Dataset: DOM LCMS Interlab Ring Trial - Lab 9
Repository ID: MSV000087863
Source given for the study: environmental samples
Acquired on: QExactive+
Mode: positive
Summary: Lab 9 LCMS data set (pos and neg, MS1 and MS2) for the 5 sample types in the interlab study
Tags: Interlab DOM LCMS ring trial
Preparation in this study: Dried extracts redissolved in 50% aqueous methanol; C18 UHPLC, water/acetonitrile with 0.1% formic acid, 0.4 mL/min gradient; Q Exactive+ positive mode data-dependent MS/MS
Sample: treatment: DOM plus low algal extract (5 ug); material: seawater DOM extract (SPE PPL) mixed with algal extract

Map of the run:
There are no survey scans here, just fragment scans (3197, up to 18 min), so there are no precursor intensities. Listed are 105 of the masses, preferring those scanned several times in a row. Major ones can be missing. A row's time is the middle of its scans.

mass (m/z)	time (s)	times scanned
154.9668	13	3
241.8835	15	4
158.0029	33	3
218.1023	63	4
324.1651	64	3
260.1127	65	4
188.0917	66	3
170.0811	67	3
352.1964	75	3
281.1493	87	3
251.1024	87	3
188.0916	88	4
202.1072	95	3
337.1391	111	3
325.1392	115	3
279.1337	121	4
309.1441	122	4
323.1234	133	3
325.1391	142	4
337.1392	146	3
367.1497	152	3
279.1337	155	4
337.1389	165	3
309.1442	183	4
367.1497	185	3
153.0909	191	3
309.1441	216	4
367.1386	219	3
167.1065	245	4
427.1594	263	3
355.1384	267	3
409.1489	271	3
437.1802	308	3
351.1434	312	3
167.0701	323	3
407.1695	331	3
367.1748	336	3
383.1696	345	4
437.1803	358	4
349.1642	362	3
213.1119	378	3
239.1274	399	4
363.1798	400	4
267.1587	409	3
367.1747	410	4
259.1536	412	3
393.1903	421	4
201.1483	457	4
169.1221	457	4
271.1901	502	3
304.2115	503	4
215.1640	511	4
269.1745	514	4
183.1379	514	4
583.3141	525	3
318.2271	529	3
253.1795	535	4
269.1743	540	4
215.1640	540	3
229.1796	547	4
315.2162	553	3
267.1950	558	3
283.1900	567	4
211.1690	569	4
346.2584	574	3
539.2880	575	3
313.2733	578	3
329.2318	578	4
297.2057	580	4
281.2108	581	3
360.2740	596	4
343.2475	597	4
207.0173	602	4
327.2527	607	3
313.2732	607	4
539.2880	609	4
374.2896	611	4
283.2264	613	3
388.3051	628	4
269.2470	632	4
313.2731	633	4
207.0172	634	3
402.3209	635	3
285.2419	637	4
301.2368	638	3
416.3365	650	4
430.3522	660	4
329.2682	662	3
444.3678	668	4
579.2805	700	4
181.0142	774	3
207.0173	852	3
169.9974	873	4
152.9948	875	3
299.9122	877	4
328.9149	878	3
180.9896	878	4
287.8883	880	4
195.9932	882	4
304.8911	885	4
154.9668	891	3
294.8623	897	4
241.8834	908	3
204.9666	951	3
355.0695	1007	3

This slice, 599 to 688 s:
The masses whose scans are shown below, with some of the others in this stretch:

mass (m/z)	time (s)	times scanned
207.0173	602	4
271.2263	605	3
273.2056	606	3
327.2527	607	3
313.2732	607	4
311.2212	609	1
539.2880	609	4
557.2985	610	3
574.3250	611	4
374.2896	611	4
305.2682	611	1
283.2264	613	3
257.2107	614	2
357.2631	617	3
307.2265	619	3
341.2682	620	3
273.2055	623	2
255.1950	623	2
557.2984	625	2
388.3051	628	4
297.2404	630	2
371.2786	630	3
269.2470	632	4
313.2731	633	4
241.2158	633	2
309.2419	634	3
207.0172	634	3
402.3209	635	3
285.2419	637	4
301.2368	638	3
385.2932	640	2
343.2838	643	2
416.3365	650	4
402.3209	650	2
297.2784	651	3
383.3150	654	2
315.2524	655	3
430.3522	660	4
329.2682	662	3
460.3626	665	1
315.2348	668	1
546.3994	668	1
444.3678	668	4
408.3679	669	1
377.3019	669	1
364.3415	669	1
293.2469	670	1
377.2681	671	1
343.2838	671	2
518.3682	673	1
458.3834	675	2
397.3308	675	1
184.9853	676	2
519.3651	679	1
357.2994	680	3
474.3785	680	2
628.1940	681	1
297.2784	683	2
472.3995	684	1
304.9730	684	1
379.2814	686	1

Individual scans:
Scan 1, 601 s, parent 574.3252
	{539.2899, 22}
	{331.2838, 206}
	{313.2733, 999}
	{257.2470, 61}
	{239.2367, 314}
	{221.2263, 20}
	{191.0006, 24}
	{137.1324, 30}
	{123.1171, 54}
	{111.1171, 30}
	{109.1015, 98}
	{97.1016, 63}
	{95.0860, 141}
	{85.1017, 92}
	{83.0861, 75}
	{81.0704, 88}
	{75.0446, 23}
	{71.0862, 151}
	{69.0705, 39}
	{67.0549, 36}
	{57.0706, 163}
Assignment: The ion is C25H52NO11S+.

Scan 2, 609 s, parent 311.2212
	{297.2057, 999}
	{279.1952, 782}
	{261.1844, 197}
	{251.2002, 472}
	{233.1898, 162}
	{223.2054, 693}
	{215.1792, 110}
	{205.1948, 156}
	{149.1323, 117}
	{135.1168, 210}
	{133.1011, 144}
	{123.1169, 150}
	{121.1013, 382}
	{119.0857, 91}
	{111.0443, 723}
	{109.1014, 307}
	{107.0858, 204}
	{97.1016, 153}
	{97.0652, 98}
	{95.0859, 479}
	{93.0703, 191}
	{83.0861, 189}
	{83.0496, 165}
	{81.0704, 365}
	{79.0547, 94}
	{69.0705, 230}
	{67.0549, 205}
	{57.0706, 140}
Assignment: The ion is C18H31O4+. (p = 1.00).
Peak assignments: 57.0706 C4H9+; 67.0549 C5H7+; 69.0705 C5H9+; 79.0547 C6H7+; 81.0704 C6H9+; 83.0496 C5H7O+; 83.0861 C6H11+; 93.0703 C7H9+; 95.0859 C7H11+; 97.0652 C6H9O+; 97.1016 C7H13+; 107.0858 C8H11+; 109.1014 C8H13+; 111.0443 C6H7O2+; 119.0857 C9H11+; 121.1013 C9H13+; 123.1169 C9H15+; 133.1011 C10H13+; 135.1168 C10H15+; 149.1323 C11H17+; 205.1948 C15H25+; 215.1792 C16H23+; 223.2054 C15H27O+ (C3H4O3 lost); 233.1898 C16H25O+ (C2H6O3 lost); 251.2002 C16H27O2+ (C2H4O2 lost); 279.1952 C17H27O3+ (CH4O lost)

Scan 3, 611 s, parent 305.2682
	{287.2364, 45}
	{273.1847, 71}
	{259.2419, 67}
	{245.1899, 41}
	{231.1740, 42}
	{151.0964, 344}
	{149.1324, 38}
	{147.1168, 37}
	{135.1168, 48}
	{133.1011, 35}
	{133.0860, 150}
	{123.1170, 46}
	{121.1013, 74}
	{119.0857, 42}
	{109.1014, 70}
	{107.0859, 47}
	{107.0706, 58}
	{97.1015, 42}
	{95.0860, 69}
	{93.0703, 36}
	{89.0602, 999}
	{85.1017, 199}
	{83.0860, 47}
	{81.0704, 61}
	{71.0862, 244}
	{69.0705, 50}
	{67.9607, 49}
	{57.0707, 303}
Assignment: [M+H]+ of C17H36O4; a weak lead is 2-[2-(2-undecoxyethoxy)ethoxy]ethanol, CCCCCCCCCCCOCCOCCOCCO or something close to it. (p = 0.61). Class: Organooxygen compounds.
Peak assignments: 57.0707 C4H9+; 69.0705 C5H9+; 71.0862 C5H11+; 81.0704 C6H9+; 83.0860 C6H11+; 85.1017 C6H13+; 95.0860 C7H11+; 97.1015 C7H13+; 107.0706 C4H11O3+; 107.0859 C8H11+; 109.1014 C8H13+; 119.0857 C9H11+; 121.1013 C9H13+; 123.1170 C9H15+; 135.1168 C10H15+; 151.0964 C6H15O4+

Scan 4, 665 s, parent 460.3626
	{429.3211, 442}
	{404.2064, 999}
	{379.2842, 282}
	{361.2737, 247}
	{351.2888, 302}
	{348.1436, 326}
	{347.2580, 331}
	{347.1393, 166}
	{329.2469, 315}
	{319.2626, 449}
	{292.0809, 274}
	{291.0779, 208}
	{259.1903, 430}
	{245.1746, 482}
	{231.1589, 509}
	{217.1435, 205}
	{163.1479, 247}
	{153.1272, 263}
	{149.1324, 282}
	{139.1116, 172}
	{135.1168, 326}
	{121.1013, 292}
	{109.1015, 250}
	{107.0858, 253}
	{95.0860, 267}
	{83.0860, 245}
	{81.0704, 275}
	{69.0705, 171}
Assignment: C25H50NO6+; most likely C25H46O6 as [M+NH4]+. No structure assigned. (p = 0.88).
Peak assignments: 69.0705 C5H9+; 81.0704 C6H9+; 83.0860 C6H11+; 95.0860 C7H11+; 107.0858 C8H11+; 109.1015 C8H13+; 121.1013 C9H13+; 135.1168 C10H15+; 139.1116 C9H15O+; 149.1324 C11H17+; 153.1272 C10H17O+; 163.1479 C12H19+; 217.1435 C11H21O4+; 231.1589 C12H23O4+; 245.1746 C13H25O4+; 259.1903 C14H27O4+; 347.2580 C22H35O3+; 361.2737 C23H37O3+; 379.2842 C23H39O4+; 429.3211 C24H45O6+ (CH5N lost)

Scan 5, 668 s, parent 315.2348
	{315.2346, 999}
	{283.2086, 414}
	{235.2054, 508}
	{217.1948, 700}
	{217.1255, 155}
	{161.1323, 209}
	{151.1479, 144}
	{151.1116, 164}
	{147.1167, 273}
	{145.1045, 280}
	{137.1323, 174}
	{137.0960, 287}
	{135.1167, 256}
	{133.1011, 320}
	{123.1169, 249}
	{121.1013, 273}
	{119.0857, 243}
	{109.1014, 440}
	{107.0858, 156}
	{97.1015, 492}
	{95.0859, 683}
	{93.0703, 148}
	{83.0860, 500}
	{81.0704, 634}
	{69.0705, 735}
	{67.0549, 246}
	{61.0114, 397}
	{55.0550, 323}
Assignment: Precursor loses CH4O to 283.2086. Small ions: 137.1323 C10H17+, 123.1169 C9H15+, 109.1014 C8H13+, 107.0858 C8H11+, 97.1015 C7H13+, 95.0859 C7H11+, 93.0703 C7H9+, 83.0860 C6H11+, 81.0704 C6H9+, 69.0705 C5H9+. No confident formula. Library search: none.

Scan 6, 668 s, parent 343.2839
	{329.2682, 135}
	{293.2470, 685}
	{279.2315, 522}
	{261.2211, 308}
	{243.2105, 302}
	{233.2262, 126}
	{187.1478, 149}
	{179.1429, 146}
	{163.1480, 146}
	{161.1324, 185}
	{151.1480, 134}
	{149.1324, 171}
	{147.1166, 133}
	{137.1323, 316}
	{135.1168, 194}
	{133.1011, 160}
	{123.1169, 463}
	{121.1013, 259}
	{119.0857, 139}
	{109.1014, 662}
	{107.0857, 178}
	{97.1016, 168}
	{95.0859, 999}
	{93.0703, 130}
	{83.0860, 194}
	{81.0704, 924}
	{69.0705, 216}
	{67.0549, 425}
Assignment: C20H39O4+; most likely C20H38O4 as [M+H]+. No structure assigned. (p = 0.78).
Peak assignments: 67.0549 C5H7+; 69.0705 C5H9+; 81.0704 C6H9+; 83.0860 C6H11+; 93.0703 C7H9+; 95.0859 C7H11+; 97.1016 C7H13+; 107.0857 C8H11+; 109.1014 C8H13+; 119.0857 C9H11+; 121.1013 C9H13+; 123.1169 C9H15+; 133.1011 C10H13+; 135.1168 C10H15+; 137.1323 C10H17+; 147.1166 C11H15+; 149.1324 C11H17+; 151.1480 C11H19+; 161.1324 C12H17+; 163.1480 C12H19+; 179.1429 C12H19O+; 187.1478 C14H19+; 233.2262 C17H29+; 243.2105 C18H27+; 261.2211 C18H29O+

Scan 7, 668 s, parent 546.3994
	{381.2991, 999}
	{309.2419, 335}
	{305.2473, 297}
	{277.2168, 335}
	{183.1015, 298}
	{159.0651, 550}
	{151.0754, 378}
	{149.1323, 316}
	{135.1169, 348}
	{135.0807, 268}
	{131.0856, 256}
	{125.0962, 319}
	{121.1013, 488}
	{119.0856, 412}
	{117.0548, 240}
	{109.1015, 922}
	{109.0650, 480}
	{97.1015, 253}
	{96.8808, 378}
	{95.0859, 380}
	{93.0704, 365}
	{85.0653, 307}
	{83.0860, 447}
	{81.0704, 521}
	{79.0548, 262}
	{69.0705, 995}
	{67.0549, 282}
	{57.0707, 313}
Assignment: Tentative composition C29H56NO8+. (p = 0.66).
Peak assignments: 57.0707 C4H9+; 67.0549 C5H7+; 69.0705 C5H9+; 79.0548 C6H7+; 81.0704 C6H9+; 83.0860 C6H11+; 85.0653 C5H9O+; 93.0704 C7H9+; 95.0859 C7H11+; 97.1015 C7H13+; 109.0650 C7H9O+; 109.1015 C8H13+; 117.0548 C5H9O3+; 119.0856 C9H11+; 121.1013 C9H13+; 125.0962 C8H13O+; 131.0856 C10H11+; 135.0807 C9H11O+; 135.1169 C10H15+; 149.1323 C11H17+; 151.0754 C9H11O2+; 159.0651 C7H11O4+; 183.1015 C10H15O3+; 277.2168 C18H29O2+

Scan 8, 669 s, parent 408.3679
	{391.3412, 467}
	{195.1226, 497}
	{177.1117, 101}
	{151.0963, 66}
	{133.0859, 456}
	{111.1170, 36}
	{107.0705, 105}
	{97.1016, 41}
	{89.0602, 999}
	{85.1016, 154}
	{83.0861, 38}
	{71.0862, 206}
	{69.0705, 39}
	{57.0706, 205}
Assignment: [M+NH4]+ of C22H46O5; a weak lead is 2-[2-[2-(2-tetradecoxyethoxy)ethoxy]ethoxy]ethanol, CCCCCCCCCCCCCCOCCOCCOCCOCCO or something close to it. (p = 0.69). Class: Organooxygen compounds.
Peak assignments: 57.0706 C4H9+; 71.0862 C5H11+; 85.1016 C6H13+; 97.1016 C7H13+; 107.0705 C4H11O3+; 151.0963 C6H15O4+; 195.1226 C8H19O5+

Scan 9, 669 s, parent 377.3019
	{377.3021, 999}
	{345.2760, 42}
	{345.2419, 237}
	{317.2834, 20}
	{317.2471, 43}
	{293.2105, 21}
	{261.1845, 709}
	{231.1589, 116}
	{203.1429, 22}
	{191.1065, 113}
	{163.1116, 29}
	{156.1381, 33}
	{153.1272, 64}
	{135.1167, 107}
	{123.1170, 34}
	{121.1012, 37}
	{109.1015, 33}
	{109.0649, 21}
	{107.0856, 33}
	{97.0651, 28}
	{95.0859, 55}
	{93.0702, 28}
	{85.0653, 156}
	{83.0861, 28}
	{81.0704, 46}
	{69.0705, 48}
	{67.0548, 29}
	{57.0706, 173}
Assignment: The ion is C22H42NaO3+. This ion alone may not settle the call.

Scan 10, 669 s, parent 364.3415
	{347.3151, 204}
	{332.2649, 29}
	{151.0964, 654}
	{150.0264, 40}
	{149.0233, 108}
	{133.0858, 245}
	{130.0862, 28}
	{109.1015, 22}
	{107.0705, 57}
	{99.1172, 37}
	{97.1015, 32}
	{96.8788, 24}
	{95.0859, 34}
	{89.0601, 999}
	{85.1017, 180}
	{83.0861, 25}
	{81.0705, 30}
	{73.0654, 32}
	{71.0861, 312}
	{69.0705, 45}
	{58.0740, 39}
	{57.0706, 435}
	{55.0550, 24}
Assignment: [M+NH4]+ of C20H42O4; a weak lead is 2-[2-(2-tetradecoxyethoxy)ethoxy]ethanol, CCCCCCCCCCCCCCOCCOCCOCCO or something close to it. (p = 0.69).
Peak assignments: 57.0706 C4H9+; 69.0705 C5H9+; 71.0861 C5H11+; 85.1017 C6H13+; 107.0705 C4H11O3+; 151.0964 C6H15O4+

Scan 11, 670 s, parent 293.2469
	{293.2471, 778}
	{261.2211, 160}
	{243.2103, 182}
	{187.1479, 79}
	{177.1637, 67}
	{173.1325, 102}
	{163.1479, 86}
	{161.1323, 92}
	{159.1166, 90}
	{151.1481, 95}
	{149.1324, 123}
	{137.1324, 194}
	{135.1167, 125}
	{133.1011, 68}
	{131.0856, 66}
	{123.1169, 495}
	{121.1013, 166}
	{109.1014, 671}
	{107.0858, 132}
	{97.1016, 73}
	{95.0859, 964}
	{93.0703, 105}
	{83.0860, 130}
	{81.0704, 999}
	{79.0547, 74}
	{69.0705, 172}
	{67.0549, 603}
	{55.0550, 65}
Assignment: Tentatively the lipid FA 18:3 methyl ester (C19H32O2, [M+H]+). (p = 0.59).
Peak assignments: 55.0550 C4H7+; 67.0549 C5H7+; 69.0705 C5H9+; 79.0547 C6H7+; 81.0704 C6H9+; 83.0860 C6H11+; 93.0703 C7H9+; 95.0859 C7H11+; 97.1016 C7H13+; 107.0858 C8H11+; 109.1014 C8H13+; 121.1013 C9H13+; 123.1169 C9H15+; 131.0856 C10H11+; 133.1011 C10H13+; 135.1167 C10H15+; 137.1324 C10H17+; 149.1324 C11H17+; 151.1481 C11H19+; 159.1166 C12H15+; 161.1323 C12H17+; 163.1479 C12H19+; 177.1637 C13H21+; 243.2103 C18H27+; 261.2211 C18H29O+ (CH4O lost); 293.2471 C19H33O2+ precursor

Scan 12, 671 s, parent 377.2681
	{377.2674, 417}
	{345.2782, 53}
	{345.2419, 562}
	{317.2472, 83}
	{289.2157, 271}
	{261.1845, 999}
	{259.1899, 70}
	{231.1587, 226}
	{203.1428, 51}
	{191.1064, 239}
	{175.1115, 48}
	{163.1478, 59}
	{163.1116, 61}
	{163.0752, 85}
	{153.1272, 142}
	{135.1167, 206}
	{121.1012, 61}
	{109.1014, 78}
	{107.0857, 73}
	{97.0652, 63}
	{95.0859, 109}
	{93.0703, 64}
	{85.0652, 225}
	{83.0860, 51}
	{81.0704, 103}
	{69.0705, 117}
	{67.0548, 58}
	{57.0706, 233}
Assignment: C23H37O4+; most likely C23H36O4 as [M+H]+. No structure assigned.

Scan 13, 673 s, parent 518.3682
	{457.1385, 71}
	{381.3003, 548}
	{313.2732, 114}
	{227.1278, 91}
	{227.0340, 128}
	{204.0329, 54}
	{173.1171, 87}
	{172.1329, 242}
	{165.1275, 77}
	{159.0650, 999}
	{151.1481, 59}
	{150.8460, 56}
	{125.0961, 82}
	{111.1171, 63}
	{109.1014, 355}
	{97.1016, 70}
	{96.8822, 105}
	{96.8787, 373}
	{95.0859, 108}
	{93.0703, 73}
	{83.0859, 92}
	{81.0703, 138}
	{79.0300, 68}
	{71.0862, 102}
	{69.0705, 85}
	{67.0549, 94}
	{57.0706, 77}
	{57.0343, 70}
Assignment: Tentative composition C27H52NO8+. (p = 0.63).
Peak assignments: 57.0343 C3H5O+; 57.0706 C4H9+; 67.0549 C5H7+; 69.0705 C5H9+; 71.0862 C5H11+; 81.0703 C6H9+; 83.0859 C6H11+; 93.0703 C7H9+; 95.0859 C7H11+; 97.1016 C7H13+; 109.1014 C8H13+; 111.1171 C8H15+; 125.0961 C8H13O+; 151.1481 C11H19+; 159.0650 C7H11O4+; 165.1275 C11H17O+; 172.1329 C9H18NO2+; 173.1171 C9H17O3+; 227.1278 C12H19O4+; 381.3003 C23H41O4+

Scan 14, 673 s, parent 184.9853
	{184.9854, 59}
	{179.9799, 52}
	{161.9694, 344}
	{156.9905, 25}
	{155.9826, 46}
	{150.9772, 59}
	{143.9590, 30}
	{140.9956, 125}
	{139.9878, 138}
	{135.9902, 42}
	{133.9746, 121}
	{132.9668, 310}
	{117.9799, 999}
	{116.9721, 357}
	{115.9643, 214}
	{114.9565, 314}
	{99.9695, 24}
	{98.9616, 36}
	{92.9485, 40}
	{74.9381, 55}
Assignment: Reads as inorganic or metal-containing ion. (p = 0.80)

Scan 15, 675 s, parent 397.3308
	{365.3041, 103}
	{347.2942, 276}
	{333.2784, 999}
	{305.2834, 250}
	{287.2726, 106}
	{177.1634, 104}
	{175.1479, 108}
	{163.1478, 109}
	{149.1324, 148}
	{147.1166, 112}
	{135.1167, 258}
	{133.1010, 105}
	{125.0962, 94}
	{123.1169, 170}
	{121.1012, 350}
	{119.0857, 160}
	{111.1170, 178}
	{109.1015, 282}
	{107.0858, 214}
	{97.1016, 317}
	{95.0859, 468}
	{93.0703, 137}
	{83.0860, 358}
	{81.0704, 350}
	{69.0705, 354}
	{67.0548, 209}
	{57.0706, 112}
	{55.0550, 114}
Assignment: C24H45O4+; most likely C24H44O4 as [M+H]+. No structure assigned. (p = 0.89).
Possible structures for C24H44O4 [M+H]+ (probability): 0.44 dimethyl (E)-docos-11-enedioate, COC(=O)CCCCCCCCCC=CCCCCCCCCCC(=O)OC; 0.56 other
Peak assignments: 55.0550 C4H7+; 57.0706 C4H9+; 67.0548 C5H7+; 69.0705 C5H9+; 81.0704 C6H9+; 83.0860 C6H11+; 93.0703 C7H9+; 95.0859 C7H11+; 97.1016 C7H13+; 107.0858 C8H11+; 109.1015 C8H13+; 111.1170 C8H15+; 119.0857 C9H11+; 121.1012 C9H13+; 123.1169 C9H15+; 125.0962 C8H13O+; 133.1010 C10H13+; 135.1167 C10H15+; 147.1166 C11H15+; 149.1324 C11H17+; 163.1478 C12H19+; 175.1479 C13H19+; 177.1634 C13H21+

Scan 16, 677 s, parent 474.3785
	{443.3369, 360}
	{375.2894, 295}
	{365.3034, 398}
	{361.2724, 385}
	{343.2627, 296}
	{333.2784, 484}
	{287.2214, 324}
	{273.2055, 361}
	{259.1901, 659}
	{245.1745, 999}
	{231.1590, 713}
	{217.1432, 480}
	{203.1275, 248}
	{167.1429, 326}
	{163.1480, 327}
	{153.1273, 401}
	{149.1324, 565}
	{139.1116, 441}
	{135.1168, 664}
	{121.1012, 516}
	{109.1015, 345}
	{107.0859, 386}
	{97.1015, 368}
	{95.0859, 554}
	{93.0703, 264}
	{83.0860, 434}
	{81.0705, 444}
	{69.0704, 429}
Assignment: C26H52NO6+; most likely C26H48O6 as [M+NH4]+. No structure assigned. (p = 0.85).
Peak assignments: 69.0704 C5H9+; 81.0705 C6H9+; 83.0860 C6H11+; 93.0703 C7H9+; 95.0859 C7H11+; 97.1015 C7H13+; 107.0859 C8H11+; 109.1015 C8H13+; 121.1012 C9H13+; 135.1168 C10H15+; 139.1116 C9H15O+; 149.1324 C11H17+; 153.1273 C10H17O+; 163.1480 C12H19+; 167.1429 C11H19O+; 203.1275 C10H19O4+; 217.1432 C11H21O4+; 231.1590 C12H23O4+; 245.1745 C13H25O4+; 259.1901 C14H27O4+; 287.2214 C16H31O4+; 375.2894 C24H39O3+; 443.3369 C25H47O6+ (CH5N lost)

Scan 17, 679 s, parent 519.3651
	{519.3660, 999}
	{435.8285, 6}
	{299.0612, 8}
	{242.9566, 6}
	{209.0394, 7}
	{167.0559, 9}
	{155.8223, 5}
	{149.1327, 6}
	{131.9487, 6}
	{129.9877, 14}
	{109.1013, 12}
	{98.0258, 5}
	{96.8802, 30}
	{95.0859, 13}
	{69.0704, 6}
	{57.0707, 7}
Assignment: Tentative composition C29H52NaO6+. This ion alone may not settle the call.

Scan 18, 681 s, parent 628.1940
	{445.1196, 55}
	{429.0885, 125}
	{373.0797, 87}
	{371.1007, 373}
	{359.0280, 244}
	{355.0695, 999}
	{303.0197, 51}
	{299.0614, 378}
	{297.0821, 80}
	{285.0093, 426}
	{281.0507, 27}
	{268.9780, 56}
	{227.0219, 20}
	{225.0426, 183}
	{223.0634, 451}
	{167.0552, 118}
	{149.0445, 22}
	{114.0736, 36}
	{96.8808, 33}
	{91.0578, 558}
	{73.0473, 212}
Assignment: Reads as siloxane background ion. (p = 0.95)

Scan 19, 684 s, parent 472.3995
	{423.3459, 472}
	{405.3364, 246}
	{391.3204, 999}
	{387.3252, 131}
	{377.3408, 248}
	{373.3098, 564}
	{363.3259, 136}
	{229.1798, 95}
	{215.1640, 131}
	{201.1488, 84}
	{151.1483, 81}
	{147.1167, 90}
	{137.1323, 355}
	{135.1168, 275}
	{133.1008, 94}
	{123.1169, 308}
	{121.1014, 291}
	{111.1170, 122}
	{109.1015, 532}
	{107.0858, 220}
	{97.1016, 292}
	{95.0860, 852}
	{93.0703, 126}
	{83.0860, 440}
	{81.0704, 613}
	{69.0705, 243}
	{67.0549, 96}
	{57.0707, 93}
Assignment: C27H54NO5+; most likely C27H50O5 as [M+NH4]+. No structure assigned. (p = 0.96).
Peak assignments: 57.0707 C4H9+; 67.0549 C5H7+; 69.0705 C5H9+; 81.0704 C6H9+; 83.0860 C6H11+; 93.0703 C7H9+; 95.0860 C7H11+; 97.1016 C7H13+; 107.0858 C8H11+; 109.1015 C8H13+; 111.1170 C8H15+; 121.1014 C9H13+; 123.1169 C9H15+; 133.1008 C10H13+; 135.1168 C10H15+; 137.1323 C10H17+; 147.1167 C11H15+; 151.1483 C11H19+; 201.1488 C11H21O3+; 215.1640 C12H23O3+; 229.1798 C13H25O3+; 363.3259 C24H43O2+; 405.3364 C26H45O3+

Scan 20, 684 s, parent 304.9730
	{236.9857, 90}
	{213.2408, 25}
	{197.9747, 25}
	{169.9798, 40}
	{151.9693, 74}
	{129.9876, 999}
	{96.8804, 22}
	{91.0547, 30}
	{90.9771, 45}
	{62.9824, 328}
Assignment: Reads as inorganic or metal-containing ion. (p = 0.80)

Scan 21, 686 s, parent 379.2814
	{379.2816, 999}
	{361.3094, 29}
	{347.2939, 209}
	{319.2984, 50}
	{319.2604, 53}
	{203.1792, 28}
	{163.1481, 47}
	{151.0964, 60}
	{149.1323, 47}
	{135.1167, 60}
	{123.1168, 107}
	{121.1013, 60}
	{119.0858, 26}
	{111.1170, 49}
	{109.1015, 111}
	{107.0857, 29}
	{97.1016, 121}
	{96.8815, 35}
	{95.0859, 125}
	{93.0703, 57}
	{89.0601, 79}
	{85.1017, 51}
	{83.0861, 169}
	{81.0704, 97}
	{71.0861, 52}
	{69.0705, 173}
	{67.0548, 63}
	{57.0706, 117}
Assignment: C21H40NaO4+; most likely C21H40O4 as [M+Na]+. No structure assigned. (p = 0.98).
Peak assignments: 57.0706 C4H9+; 67.0548 C5H7+; 69.0705 C5H9+; 71.0861 C5H11+; 81.0704 C6H9+; 83.0861 C6H11+; 85.1017 C6H13+; 93.0703 C7H9+; 95.0859 C7H11+; 97.1016 C7H13+; 107.0857 C8H11+; 109.1015 C8H13+; 111.1170 C8H15+; 119.0858 C9H11+; 121.1013 C9H13+; 123.1168 C9H15+; 135.1167 C10H15+; 149.1323 C11H17+; 151.0964 C6H15O4+; 163.1481 C12H19+; 203.1792 C15H23+; 379.2816 C21H40NaO4+ precursor

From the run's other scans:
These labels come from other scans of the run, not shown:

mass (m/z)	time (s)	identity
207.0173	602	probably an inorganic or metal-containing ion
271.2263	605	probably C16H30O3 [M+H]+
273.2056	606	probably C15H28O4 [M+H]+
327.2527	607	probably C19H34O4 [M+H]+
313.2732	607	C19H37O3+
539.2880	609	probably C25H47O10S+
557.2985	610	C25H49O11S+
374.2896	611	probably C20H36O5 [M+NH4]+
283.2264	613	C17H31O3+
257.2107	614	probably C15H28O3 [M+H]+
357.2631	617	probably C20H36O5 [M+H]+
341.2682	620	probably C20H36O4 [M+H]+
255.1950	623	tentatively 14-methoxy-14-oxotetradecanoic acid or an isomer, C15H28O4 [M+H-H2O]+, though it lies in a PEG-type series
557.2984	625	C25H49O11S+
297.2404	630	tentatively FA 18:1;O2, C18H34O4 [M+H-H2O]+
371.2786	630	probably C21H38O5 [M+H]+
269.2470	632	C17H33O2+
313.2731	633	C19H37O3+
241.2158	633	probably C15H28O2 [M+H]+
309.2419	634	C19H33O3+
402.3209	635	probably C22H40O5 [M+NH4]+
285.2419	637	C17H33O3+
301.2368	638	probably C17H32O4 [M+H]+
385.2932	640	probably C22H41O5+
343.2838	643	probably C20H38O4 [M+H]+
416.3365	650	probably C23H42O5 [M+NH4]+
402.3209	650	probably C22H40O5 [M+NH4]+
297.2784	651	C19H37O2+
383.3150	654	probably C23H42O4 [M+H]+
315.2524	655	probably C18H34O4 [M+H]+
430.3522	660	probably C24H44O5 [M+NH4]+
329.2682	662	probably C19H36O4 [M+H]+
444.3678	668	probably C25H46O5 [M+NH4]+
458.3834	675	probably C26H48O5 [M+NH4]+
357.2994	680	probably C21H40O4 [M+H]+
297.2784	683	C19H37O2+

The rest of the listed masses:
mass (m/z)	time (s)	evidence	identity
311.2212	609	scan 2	C18H31O4+
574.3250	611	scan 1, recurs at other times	probably C25H52NO11S+ (perhaps background, or a peak's tail)
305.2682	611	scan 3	tentatively 2-[2-(2-undecoxyethoxy)ethoxy]ethanol or an isomer, C17H36O4 [M+H]+, usually a lab contaminant
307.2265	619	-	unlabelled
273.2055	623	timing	probably [M+H]+ of the molecule that gives 255.1950 (tentatively 14-methoxy-14-oxotetradecanoic acid or an isomer), though it lies in a PEG-type series
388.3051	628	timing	probably [M+NH4]+ of the molecule that gives 371.2786 (C21H38O5)
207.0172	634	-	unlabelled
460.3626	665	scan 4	probably C25H46O6 [M+NH4]+
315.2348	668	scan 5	unlabelled
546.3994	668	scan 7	tentatively C29H56NO8+
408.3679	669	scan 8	tentatively 2-[2-[2-(2-tetradecoxyethoxy)ethoxy]ethoxy]ethanol or an isomer, C22H46O5 [M+NH4]+, usually a lab contaminant
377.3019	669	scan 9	probably C22H42NaO3+
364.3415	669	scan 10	tentatively 2-[2-(2-tetradecoxyethoxy)ethoxy]ethanol or an isomer, C20H42O4 [M+NH4]+, usually a lab contaminant
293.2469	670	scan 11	tentatively FA 18:3 methyl ester, C19H32O2 [M+H]+
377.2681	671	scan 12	probably C23H36O4 [M+H]+
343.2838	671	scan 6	probably C20H38O4 [M+H]+
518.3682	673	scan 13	tentatively C27H52NO8+
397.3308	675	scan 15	probably C24H44O4 [M+H]+
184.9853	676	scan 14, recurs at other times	probably an inorganic or metal-containing ion (perhaps background, or a peak's tail)
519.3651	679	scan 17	tentatively C29H52NaO6+
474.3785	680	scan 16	probably C26H48O6 [M+NH4]+
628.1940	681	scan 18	probably a siloxane background ion
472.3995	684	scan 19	probably C27H50O5 [M+NH4]+
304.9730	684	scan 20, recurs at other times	probably an inorganic or metal-containing ion (perhaps background, or a peak's tail)
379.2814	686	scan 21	probably C21H40O4 [M+Na]+

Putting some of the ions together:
- At 623 s, 2 masses probably come from one molecule, tentatively 14-methoxy-14-oxotetradecanoic acid or an isomer (C15H28O4), though it lies in a PEG-type series: 255.1950 [M+H-H2O]+ and 273.2055 [M+H]+.
- At 630 s, 2 masses probably come from one molecule, C21H38O5: 371.2786 [M+H]+ and 388.3051 [M+NH4]+.